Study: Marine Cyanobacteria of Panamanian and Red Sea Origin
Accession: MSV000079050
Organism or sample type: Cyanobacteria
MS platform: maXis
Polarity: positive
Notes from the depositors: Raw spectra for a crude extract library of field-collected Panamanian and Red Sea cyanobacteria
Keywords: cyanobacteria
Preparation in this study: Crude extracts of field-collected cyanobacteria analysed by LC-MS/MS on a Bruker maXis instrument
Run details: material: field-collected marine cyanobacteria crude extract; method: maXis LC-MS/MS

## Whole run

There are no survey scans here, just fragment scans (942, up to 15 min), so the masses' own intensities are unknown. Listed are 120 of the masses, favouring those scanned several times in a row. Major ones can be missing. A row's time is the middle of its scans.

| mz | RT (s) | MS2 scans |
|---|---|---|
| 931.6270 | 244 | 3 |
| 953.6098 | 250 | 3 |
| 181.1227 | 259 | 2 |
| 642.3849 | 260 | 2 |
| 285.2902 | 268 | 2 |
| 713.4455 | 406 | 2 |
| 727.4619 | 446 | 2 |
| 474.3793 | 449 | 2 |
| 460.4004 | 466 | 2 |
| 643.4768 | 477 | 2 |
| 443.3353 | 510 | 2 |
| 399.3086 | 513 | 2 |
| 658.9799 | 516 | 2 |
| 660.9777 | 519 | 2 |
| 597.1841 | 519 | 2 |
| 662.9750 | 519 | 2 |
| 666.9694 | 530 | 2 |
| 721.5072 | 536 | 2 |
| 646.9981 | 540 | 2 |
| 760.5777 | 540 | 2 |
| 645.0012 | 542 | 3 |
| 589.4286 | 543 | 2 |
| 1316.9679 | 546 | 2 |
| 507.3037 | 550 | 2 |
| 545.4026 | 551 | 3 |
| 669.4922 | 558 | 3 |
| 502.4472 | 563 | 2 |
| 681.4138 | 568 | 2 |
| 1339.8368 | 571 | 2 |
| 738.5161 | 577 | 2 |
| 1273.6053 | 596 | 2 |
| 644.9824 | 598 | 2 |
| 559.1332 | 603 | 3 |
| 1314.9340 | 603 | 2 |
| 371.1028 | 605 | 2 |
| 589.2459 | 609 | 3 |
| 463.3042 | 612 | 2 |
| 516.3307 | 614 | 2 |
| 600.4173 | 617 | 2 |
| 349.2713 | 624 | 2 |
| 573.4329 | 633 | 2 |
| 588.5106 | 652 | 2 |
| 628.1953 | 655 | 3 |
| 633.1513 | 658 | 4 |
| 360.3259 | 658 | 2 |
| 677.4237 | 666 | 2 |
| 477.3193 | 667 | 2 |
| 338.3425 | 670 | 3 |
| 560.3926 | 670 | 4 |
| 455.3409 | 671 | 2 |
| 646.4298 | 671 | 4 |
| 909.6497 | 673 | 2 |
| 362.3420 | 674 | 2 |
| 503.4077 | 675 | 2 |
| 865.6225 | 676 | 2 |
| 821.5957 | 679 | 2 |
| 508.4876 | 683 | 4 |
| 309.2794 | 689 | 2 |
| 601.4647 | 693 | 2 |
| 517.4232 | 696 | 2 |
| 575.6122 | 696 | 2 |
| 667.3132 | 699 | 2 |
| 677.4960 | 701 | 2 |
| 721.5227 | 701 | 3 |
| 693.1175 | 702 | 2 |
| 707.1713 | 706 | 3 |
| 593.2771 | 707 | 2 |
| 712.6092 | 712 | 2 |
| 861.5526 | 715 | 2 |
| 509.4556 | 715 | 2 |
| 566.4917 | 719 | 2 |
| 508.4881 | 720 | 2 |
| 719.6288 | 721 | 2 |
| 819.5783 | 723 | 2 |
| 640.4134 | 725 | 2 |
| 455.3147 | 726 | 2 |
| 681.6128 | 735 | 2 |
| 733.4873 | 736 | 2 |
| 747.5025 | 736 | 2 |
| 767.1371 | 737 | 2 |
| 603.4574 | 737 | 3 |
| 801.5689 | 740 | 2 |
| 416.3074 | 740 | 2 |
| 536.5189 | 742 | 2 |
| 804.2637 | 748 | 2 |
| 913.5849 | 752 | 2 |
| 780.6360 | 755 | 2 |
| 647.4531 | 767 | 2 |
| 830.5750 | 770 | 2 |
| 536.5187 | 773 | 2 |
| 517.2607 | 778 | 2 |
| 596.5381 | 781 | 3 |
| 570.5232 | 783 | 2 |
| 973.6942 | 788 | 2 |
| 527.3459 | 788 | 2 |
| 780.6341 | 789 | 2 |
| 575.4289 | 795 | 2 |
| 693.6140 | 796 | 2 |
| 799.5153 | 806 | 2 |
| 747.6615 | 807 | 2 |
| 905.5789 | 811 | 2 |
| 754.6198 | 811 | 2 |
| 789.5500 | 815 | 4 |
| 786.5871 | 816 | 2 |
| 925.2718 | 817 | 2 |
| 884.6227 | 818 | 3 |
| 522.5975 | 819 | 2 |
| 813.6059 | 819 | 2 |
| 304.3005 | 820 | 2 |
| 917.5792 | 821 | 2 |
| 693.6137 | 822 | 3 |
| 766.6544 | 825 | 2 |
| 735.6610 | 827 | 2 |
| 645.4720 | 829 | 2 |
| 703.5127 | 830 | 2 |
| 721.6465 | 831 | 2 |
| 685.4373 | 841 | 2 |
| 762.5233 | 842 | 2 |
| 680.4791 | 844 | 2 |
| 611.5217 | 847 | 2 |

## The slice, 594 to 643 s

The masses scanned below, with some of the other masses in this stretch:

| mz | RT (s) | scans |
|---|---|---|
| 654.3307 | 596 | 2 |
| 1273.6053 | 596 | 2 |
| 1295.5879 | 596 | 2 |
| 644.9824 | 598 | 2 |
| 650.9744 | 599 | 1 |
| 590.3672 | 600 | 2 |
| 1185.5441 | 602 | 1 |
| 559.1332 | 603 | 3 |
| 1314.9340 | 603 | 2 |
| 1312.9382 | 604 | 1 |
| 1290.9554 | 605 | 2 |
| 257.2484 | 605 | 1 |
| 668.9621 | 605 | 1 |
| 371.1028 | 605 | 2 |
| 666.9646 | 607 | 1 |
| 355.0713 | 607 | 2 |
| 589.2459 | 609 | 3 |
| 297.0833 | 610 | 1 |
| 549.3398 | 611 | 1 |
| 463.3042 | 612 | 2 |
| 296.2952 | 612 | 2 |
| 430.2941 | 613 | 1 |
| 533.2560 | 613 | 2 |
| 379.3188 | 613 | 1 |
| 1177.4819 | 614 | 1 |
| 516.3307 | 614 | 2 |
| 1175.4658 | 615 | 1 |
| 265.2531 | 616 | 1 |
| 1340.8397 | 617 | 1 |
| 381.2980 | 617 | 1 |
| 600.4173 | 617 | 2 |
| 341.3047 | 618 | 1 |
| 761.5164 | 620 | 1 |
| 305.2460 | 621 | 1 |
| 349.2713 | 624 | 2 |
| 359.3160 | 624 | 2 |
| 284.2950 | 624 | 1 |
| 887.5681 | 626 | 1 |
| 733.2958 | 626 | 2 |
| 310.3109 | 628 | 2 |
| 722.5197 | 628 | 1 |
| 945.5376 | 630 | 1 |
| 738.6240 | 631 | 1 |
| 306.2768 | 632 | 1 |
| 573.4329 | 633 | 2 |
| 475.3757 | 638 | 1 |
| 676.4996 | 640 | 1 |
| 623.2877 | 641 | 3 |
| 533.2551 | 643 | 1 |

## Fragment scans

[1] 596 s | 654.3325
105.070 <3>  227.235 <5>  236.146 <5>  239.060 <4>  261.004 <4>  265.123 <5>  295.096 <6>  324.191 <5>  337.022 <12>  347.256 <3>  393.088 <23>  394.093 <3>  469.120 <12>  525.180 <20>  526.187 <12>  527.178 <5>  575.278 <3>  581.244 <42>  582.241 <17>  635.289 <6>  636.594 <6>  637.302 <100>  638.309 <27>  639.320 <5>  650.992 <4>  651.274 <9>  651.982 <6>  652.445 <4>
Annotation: Tentative composition C33H54NO8P2+. The call may need more than this one scan. (p = 0.55).
Ranked candidates for C33H50O8P2 [M+NH4]+:
CC(C)(C)c1ccc(OP2(=O)OCC3(CO2)COP(=O)(Oc2ccc(C(C)(C)C)cc2C(C)(C)C)OC3)c(C(C)(C)C)c1: 0.25
none of these: 0.75
Peaks:
m/z 637.302 C33H51O8P2+ (NH3 lost)
m/z 582.241 C28H42NO8P2+ (C5H12 lost)
m/z 581.244 C29H43O8P2+ (C4H11N lost)
m/z 525.180 C25H35O8P2+
m/z 469.120 C21H27O8P2+
m/z 393.088 C15H23O8P2+
m/z 227.235 C15H31O+

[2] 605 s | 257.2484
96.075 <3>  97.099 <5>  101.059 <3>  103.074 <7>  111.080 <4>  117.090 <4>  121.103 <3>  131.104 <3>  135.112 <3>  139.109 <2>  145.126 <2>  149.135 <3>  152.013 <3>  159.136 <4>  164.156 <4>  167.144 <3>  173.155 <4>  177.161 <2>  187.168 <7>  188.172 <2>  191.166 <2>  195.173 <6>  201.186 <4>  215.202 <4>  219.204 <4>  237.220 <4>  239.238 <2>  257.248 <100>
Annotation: Tentative composition C16H33O2+.

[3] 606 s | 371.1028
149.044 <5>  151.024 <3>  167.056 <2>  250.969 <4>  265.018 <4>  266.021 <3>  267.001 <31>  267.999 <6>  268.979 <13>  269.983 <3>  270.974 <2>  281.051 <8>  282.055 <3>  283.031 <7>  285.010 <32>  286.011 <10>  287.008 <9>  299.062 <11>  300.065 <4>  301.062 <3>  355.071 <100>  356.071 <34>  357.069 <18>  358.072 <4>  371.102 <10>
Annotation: Likely siloxane background ion. (p = 0.95)

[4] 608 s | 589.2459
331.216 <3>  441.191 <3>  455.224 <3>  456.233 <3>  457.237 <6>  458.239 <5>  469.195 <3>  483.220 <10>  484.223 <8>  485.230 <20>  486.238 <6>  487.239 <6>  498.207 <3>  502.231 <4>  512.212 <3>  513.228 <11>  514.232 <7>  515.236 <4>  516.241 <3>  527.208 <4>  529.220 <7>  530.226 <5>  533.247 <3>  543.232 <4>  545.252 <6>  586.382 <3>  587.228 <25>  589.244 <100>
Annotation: Tentative composition C35H33N4O5+. (p = 0.58).
Ranked candidates for C35H32N4O5 [M+H]+:
C=Cc1c(C)c2cc3nc(c4c5[nH]c(cc6nc(cc1[nH]2)C(C)=C6CC)c(C)c5C(=O)C4C(=O)OC)C(C=CC(=O)O)=C3C: 0.47
none of these: 0.53
Peaks:
m/z 589.244 C35H33N4O5+ precursor
m/z 545.252 C34H33N4O3+ (CO2 lost)
m/z 533.247 C34H33N2O4+ (CN2O lost)
m/z 529.220 C33H29N4O3+ (C2H4O2 lost)
m/z 527.208 C33H27N4O3+ (C2H6O2 lost)
m/z 515.236 C34H31N2O3+ (CH2N2O2 lost)
m/z 513.228 C33H29N4O2+ (C2H4O3 lost)
m/z 469.195 C32H25N2O2+

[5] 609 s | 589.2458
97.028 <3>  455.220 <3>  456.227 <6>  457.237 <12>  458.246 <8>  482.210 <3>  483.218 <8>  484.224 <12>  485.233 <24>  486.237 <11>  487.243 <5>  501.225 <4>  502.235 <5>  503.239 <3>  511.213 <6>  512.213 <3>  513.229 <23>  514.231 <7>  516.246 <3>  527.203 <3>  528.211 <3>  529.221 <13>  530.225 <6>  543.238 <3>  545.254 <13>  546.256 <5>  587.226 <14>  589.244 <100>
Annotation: Tentative composition C35H33N4O5+. (p = 0.58).
Ranked candidates for C35H32N4O5 [M+H]+:
C=Cc1c(C)c2cc3nc(c4c5[nH]c(cc6nc(cc1[nH]2)C(C)=C6CC)c(C)c5C(=O)C4C(=O)OC)C(C=CC(=O)O)=C3C: 0.47
none of these: 0.53
Peaks:
m/z 589.244 C35H33N4O5+ precursor
m/z 545.254 C34H33N4O3+ (CO2 lost)
m/z 543.238 C34H31N4O3+ (CH2O2 lost)
m/z 529.221 C33H29N4O3+ (C2H4O2 lost)
m/z 527.203 C33H27N4O3+ (C2H6O2 lost)
m/z 513.229 C33H29N4O2+ (C2H4O3 lost)
m/z 512.213 C30H30N3O5+ (C5H3N lost)
m/z 511.213 C33H27N4O2+ (C2H6O3 lost)
m/z 503.239 C32H31N4O2+ (C3H2O3 lost)
m/z 501.225 C32H29N4O2+ (C3H4O3 lost)
m/z 487.243 C33H31N2O2+
m/z 458.246 C33H32NO+
m/z 97.028 C5H5O2+

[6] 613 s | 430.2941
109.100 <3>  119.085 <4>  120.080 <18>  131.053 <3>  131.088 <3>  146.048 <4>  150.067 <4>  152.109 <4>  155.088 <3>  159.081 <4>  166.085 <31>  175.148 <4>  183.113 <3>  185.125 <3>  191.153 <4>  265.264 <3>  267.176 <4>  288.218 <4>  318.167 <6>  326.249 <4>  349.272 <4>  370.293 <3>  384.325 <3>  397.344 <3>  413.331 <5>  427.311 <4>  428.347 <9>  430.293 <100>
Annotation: Tentative composition C26H40NO4+. (p = 0.59).
Peaks:
m/z 430.293 C26H40NO4+ precursor
m/z 349.272 C22H37O3+ (C4H3NO lost)
m/z 326.249 C22H32NO+
m/z 318.167 C18H24NO4+
m/z 288.218 C15H30NO4+
m/z 267.176 C19H23O+
m/z 175.148 C13H19+
m/z 166.085 C9H12NO2+
m/z 159.081 C11H11O+
m/z 120.080 C8H10N+
m/z 119.085 C9H11+
m/z 109.100 C8H13+

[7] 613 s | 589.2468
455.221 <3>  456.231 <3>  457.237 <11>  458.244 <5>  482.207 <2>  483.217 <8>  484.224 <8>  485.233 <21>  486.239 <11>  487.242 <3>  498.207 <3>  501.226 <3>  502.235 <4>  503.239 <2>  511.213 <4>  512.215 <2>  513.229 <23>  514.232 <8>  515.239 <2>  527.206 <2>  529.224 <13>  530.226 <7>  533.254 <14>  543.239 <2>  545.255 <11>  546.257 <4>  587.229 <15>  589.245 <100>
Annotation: Likely formula C35H32N4O5 ([M+H]+, ion C35H33N4O5+). (p = 0.91).
Ranked candidates for C35H32N4O5 [M+H]+:
C=Cc1c(C)c2cc3nc(c4c5[nH]c(cc6nc(cc1[nH]2)C(C)=C6CC)c(C)c5C(=O)C4C(=O)OC)C(C=CC(=O)O)=C3C: 0.39
none of these: 0.61
Peaks:
m/z 589.245 C35H33N4O5+ precursor
m/z 545.255 C34H33N4O3+ (CO2 lost)
m/z 543.239 C34H31N4O3+ (CH2O2 lost)
m/z 533.254 C33H33N4O3+ (C2O2 lost)
m/z 529.224 C33H29N4O3+ (C2H4O2 lost)
m/z 527.206 C33H27N4O3+ (C2H6O2 lost)
m/z 515.239 C33H31N4O2+ (C2H2O3 lost)
m/z 513.229 C33H29N4O2+ (C2H4O3 lost)
m/z 512.215 C30H30N3O5+ (C5H3N lost)
m/z 511.213 C33H27N4O2+ (C2H6O3 lost)
m/z 501.226 C32H29N4O2+ (C3H4O3 lost)

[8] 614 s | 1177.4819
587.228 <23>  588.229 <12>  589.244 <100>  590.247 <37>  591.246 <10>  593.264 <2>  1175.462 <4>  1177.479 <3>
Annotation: Appears at about the same time as scan 7, and the two masses fit one molecule, C35H32N4O5, as [M+H]+ there and [2M+H]+ here. The ion is then C70H65N8O10+.

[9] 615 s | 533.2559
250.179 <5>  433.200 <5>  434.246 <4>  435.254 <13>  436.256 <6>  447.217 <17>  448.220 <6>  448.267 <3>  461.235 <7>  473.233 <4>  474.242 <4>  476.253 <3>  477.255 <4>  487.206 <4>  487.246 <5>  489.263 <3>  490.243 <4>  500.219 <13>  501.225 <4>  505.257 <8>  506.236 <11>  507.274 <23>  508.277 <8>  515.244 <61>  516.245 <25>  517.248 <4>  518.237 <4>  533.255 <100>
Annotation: Likely formula C33H32N4O3 ([M+H]+, ion C33H33N4O3+). (p = 0.71). Likely class: Tetrapyrroles and derivatives. This scan alone may not settle the call.
Peaks:
m/z 533.255 C33H33N4O3+ precursor
m/z 515.244 C33H31N4O2+ (H2O lost)
m/z 505.257 C32H33N4O2+ (CO lost)
m/z 489.263 C32H33N4O+ (CO2 lost)
m/z 487.246 C32H31N4O+ (CH2O2 lost)
m/z 487.206 C32H27N2O3+ (CH6N2 lost)
m/z 477.255 C32H33N2O2+ (CN2O lost)
m/z 473.233 C31H29N4O+ (C2H4O2 lost)
m/z 461.235 C30H29N4O+ (C3H4O2 lost)
m/z 447.217 C29H27N4O+ (C4H6O2 lost)
m/z 435.254 C29H31N4+ (C4H2O3 lost)
m/z 434.246 C31H32NO+ (C2HN3O2 lost)
m/z 433.200 C28H25N4O+
m/z 250.179 C15H24NO2+

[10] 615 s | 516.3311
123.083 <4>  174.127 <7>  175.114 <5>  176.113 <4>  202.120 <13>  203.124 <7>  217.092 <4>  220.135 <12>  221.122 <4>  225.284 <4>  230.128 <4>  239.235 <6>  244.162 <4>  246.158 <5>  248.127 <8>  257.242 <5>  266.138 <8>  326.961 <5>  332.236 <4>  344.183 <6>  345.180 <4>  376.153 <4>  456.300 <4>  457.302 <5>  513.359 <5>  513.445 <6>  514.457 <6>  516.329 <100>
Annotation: Likely formula C28H47NO6 ([M+Na]+, ion C28H47NNaO6+). This scan alone may not settle the call. (p = 0.80).
Peaks:
m/z 516.329 C28H47NNaO6+ precursor
m/z 344.183 C18H27NNaO4+
m/z 239.235 C16H31O+
m/z 220.135 C13H18NO2+

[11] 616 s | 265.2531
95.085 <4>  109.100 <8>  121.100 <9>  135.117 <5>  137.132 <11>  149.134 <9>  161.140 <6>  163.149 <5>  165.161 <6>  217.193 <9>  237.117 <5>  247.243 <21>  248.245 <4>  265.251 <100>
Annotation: Ion formula C18H33O+; adduct and structure open. (p = 0.99).
Peaks:
m/z 265.251 C18H33O+ precursor
m/z 247.243 C18H31+ (H2O lost)
m/z 217.193 C16H25+
m/z 163.149 C12H19+
m/z 149.134 C11H17+
m/z 137.132 C10H17+
m/z 135.117 C10H15+
m/z 121.100 C9H13+
m/z 109.100 C8H13+
m/z 95.085 C7H11+

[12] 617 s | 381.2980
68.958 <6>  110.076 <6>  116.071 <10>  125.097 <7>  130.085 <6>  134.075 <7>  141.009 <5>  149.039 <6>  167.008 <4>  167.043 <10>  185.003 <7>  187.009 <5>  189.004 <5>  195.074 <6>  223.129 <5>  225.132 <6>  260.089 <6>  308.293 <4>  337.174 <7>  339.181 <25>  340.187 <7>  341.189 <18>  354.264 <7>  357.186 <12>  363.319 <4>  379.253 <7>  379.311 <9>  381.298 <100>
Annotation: Tentative composition C21H42NaO4+. This ion alone may not settle the call.

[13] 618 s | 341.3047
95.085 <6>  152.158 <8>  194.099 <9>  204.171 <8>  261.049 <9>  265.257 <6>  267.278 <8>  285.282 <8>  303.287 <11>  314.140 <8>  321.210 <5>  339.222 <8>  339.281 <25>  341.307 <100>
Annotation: Ion formula C21H41O3+; adduct and structure open. This ion alone may not settle the call.

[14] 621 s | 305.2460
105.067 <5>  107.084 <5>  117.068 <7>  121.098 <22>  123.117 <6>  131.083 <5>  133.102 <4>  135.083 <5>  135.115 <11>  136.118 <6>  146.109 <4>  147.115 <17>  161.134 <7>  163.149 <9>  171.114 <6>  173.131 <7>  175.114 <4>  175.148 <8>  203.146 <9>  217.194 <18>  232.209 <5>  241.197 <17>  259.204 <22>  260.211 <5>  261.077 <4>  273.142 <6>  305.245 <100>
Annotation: Tentative composition C20H33O2+. (p = 0.78).
Peaks:
m/z 305.245 C20H33O2+ precursor
m/z 259.204 C18H27O+ (C2H6O lost)
m/z 241.197 C18H25+
m/z 217.194 C16H25+ (C4H8O2 lost)
m/z 175.148 C13H19+
m/z 173.131 C13H17+
m/z 163.149 C12H19+
m/z 161.134 C12H17+
m/z 133.102 C10H13+
m/z 123.117 C9H15+
m/z 107.084 C8H11+

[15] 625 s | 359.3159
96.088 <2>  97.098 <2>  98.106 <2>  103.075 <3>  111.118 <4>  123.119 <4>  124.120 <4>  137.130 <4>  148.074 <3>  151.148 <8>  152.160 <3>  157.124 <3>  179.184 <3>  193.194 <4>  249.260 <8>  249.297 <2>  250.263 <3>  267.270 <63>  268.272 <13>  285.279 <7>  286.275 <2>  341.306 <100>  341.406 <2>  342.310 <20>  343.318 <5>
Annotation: Likely the lipid MG 18:0 (C21H42O4, [M+H]+). (p = 0.73).
Peaks:
m/z 341.306 C21H41O3+ (H2O lost)
m/z 285.279 C18H37O2+ (C3H6O2 lost)
m/z 267.270 C18H35O+ (C3H8O3 lost)
m/z 249.260 C18H33+
m/z 151.148 C11H19+
m/z 123.119 C9H15+

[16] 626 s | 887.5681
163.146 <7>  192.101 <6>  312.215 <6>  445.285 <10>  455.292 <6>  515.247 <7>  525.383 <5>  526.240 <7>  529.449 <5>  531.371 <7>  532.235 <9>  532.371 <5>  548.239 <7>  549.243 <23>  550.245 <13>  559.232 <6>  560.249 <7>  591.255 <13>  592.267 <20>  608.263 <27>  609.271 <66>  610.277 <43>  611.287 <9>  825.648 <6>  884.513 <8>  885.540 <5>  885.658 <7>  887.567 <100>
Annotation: Tentative composition C55H75N4O6+. (p = 0.58).
Ranked candidates for C55H74N4O6 [M+H]+:
Bacteriochlorophyll B, CC=C1c2cc3[nH]c4c(c3C)C(=O)C(C(=O)OC)c4c3nc(cc4[nH]c(cc(n2)C1C)c(C(C)=O)c4C)C(C)C3CCC(=O)OCC=C(C)CCCC(C)CCCC(C)CCCC(C)C: 0.14
C=Cc1c2[nH]c(c1C)C=C1NC(=C3c4[nH]c(c(C)c4C(=O)C3C(=O)OC)C=c3[nH]c(c(C=O)c3CC)=C2)C(CCC(=O)OCC=C(C)CCCC(C)CCCC(C)CCCC(C)C)C1C: 0.05
C=Cc1c(=CO)c2cc3nc(c4c5nc(cc6[nH]c(cc1[nH]2)c(C)c6CC)=C(C)C5=C(O)C4C(=O)OC)C(CCC(=O)OCC=C(C)CCCC(C)CCCC(C)CCCC(C)C)C3C: 0.03
none of these: 0.78
Peaks:
m/z 887.567 C55H75N4O6+ precursor
m/z 611.287 C35H39N4O6+
m/z 609.271 C35H37N4O6+
m/z 592.267 C37H38NO6+
m/z 559.232 C34H31N4O4+
m/z 548.239 C35H34NO5+
m/z 192.101 C11H14NO2+
m/z 163.146 C7H19N2O2+

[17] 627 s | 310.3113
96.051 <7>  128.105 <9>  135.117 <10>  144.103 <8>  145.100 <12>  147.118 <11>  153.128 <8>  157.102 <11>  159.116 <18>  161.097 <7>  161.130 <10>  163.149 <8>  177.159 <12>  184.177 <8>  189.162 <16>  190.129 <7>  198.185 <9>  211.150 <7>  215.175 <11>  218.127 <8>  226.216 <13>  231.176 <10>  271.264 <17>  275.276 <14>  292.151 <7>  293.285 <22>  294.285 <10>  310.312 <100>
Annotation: Tentative composition C20H40NO+.

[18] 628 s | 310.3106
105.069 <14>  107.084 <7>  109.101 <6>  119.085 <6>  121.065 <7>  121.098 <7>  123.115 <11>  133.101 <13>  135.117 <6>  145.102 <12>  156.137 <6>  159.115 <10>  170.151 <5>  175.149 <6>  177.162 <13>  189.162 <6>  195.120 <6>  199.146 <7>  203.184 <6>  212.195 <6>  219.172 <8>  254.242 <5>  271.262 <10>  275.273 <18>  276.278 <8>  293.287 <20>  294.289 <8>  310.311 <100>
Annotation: Tentative composition C20H40NO+. This scan alone may not settle the call.

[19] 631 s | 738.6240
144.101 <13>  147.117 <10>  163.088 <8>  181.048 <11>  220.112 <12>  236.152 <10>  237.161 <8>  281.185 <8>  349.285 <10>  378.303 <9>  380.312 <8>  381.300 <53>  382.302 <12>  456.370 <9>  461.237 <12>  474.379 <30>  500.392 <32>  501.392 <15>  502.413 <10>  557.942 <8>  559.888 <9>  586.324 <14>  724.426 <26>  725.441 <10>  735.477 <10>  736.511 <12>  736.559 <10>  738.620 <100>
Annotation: Tentative composition C44H84NO7+. (p = 0.57).
Peaks:
m/z 738.620 C44H84NO7+ precursor
m/z 502.413 C28H56NO6+
m/z 500.392 C28H54NO6+
m/z 474.379 C26H52NO6+
m/z 456.370 C26H50NO5+
m/z 381.300 C23H41O4+
m/z 380.312 C23H42NO3+
m/z 378.303 C23H40NO3+
m/z 236.152 C10H22NO5+
m/z 220.112 C16H14N+
m/z 181.048 C9H9O4+
m/z 147.117 C11H15+
m/z 144.101 C7H14NO2+

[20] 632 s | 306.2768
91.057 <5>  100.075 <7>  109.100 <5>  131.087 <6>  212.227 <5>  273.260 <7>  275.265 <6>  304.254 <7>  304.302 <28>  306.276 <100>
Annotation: Tentative composition C18H37NNaO+. This ion alone may not settle the call.

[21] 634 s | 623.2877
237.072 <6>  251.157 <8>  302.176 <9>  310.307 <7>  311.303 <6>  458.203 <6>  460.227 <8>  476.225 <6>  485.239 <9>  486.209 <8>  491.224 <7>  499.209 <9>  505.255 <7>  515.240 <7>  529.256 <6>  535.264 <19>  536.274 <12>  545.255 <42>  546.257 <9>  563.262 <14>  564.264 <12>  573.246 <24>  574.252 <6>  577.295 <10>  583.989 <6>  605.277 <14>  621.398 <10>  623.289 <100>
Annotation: Likely formula C36H38N4O6 ([M+H]+, ion C36H39N4O6+). (p = 0.84). Likely class: Tetrapyrroles and derivatives. This scan alone may not settle the call.
Peaks:
m/z 623.289 C36H39N4O6+ precursor
m/z 605.277 C36H37N4O5+ (H2O lost)
m/z 573.246 C35H33N4O4+
m/z 563.262 C34H35N4O4+ (C2H4O2 lost)
m/z 545.255 C34H33N4O3+ (C2H6O3 lost)
m/z 535.264 C34H35N2O4+ (C2H4N2O2 lost)
m/z 499.209 C31H31O6+
m/z 486.209 C33H28NO3+
m/z 476.225 C32H30NO3+
m/z 458.203 C27H28N3O4+
m/z 302.176 C18H24NO3+
m/z 251.157 C10H23N2O5+

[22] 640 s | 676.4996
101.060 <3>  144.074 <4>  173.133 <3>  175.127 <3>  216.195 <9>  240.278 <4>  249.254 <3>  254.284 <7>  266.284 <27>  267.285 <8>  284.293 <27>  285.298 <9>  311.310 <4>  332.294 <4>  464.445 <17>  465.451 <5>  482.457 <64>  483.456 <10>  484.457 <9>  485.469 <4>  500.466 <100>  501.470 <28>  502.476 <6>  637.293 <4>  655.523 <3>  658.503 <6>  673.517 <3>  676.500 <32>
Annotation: Likely formula C36H69NO10 ([M+H]+, ion C36H70NO10+). (p = 0.86).
Ranked candidates for C36H69NO10 [M+H]+:
CCCCCCCCCCCCCCCC(O)C(COC1OC(C(=O)O)C(O)C(O)C1O)NC(=O)C(O)CCCCCCCCCC (in silico): 0.22
none of these: 0.78
Peaks:
m/z 676.500 C36H70NO10+ precursor
m/z 500.466 C30H62NO4+
m/z 483.456 C34H59O+
m/z 482.457 C30H60NO3+
m/z 464.445 C30H58NO2+
m/z 284.293 C18H38NO+
m/z 266.284 C18H36N+
m/z 254.284 C17H36N+
m/z 216.195 C12H26NO2+

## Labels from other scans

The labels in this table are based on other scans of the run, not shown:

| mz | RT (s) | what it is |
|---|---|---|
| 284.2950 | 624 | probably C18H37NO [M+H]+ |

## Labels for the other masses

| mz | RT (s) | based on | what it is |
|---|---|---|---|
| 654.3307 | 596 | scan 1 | tentatively C33H54NO8P2+ |
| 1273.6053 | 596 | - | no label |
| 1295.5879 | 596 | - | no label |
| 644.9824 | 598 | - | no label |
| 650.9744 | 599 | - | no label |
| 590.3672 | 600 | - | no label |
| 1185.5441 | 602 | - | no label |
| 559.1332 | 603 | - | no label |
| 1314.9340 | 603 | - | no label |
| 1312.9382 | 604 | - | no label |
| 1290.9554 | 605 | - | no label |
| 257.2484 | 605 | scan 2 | tentatively C16H33O2+ |
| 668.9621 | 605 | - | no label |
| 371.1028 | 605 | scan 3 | probably a siloxane background ion |
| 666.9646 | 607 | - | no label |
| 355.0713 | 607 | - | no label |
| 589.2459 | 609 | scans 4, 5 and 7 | probably C35H32N4O5 [M+H]+ |
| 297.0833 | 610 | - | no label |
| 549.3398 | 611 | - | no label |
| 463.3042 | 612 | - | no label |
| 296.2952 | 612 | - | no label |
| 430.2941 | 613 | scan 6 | tentatively C26H40NO4+ |
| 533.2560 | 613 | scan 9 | probably C33H32N4O3 [M+H]+ |
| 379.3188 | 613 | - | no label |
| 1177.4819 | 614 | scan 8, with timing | probably [2M+H]+ of the molecule that gives 589.2459 (C35H32N4O5) |
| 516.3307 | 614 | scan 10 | probably C28H47NO6 [M+Na]+ |
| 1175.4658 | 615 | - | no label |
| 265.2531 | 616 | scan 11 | C18H33O+ |
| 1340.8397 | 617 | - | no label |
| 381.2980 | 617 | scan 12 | tentatively C21H42NaO4+ |
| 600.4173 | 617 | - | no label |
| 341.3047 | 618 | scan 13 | probably C21H41O3+ |
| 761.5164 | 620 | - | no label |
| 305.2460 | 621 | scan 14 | tentatively C20H33O2+ |
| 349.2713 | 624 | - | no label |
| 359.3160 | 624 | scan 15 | likely MG 18:0, C21H42O4 [M+H]+ |
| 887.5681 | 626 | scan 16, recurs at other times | tentatively C55H75N4O6+ (perhaps background, or a peak's tail) |
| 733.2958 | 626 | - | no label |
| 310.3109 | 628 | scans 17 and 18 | tentatively C20H40NO+ |
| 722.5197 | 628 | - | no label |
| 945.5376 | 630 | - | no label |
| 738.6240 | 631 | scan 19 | tentatively C44H84NO7+ |
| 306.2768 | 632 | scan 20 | tentatively C18H37NNaO+ |
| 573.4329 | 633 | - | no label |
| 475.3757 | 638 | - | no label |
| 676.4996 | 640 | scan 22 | probably C36H69NO10 [M+H]+ |
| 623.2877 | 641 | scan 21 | probably C36H38N4O6 [M+H]+ |
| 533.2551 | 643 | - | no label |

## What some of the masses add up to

- At 609 s, 2 masses probably come from one molecule, C35H32N4O5: 589.2459 [M+H]+ and 1177.4819 [2M+H]+.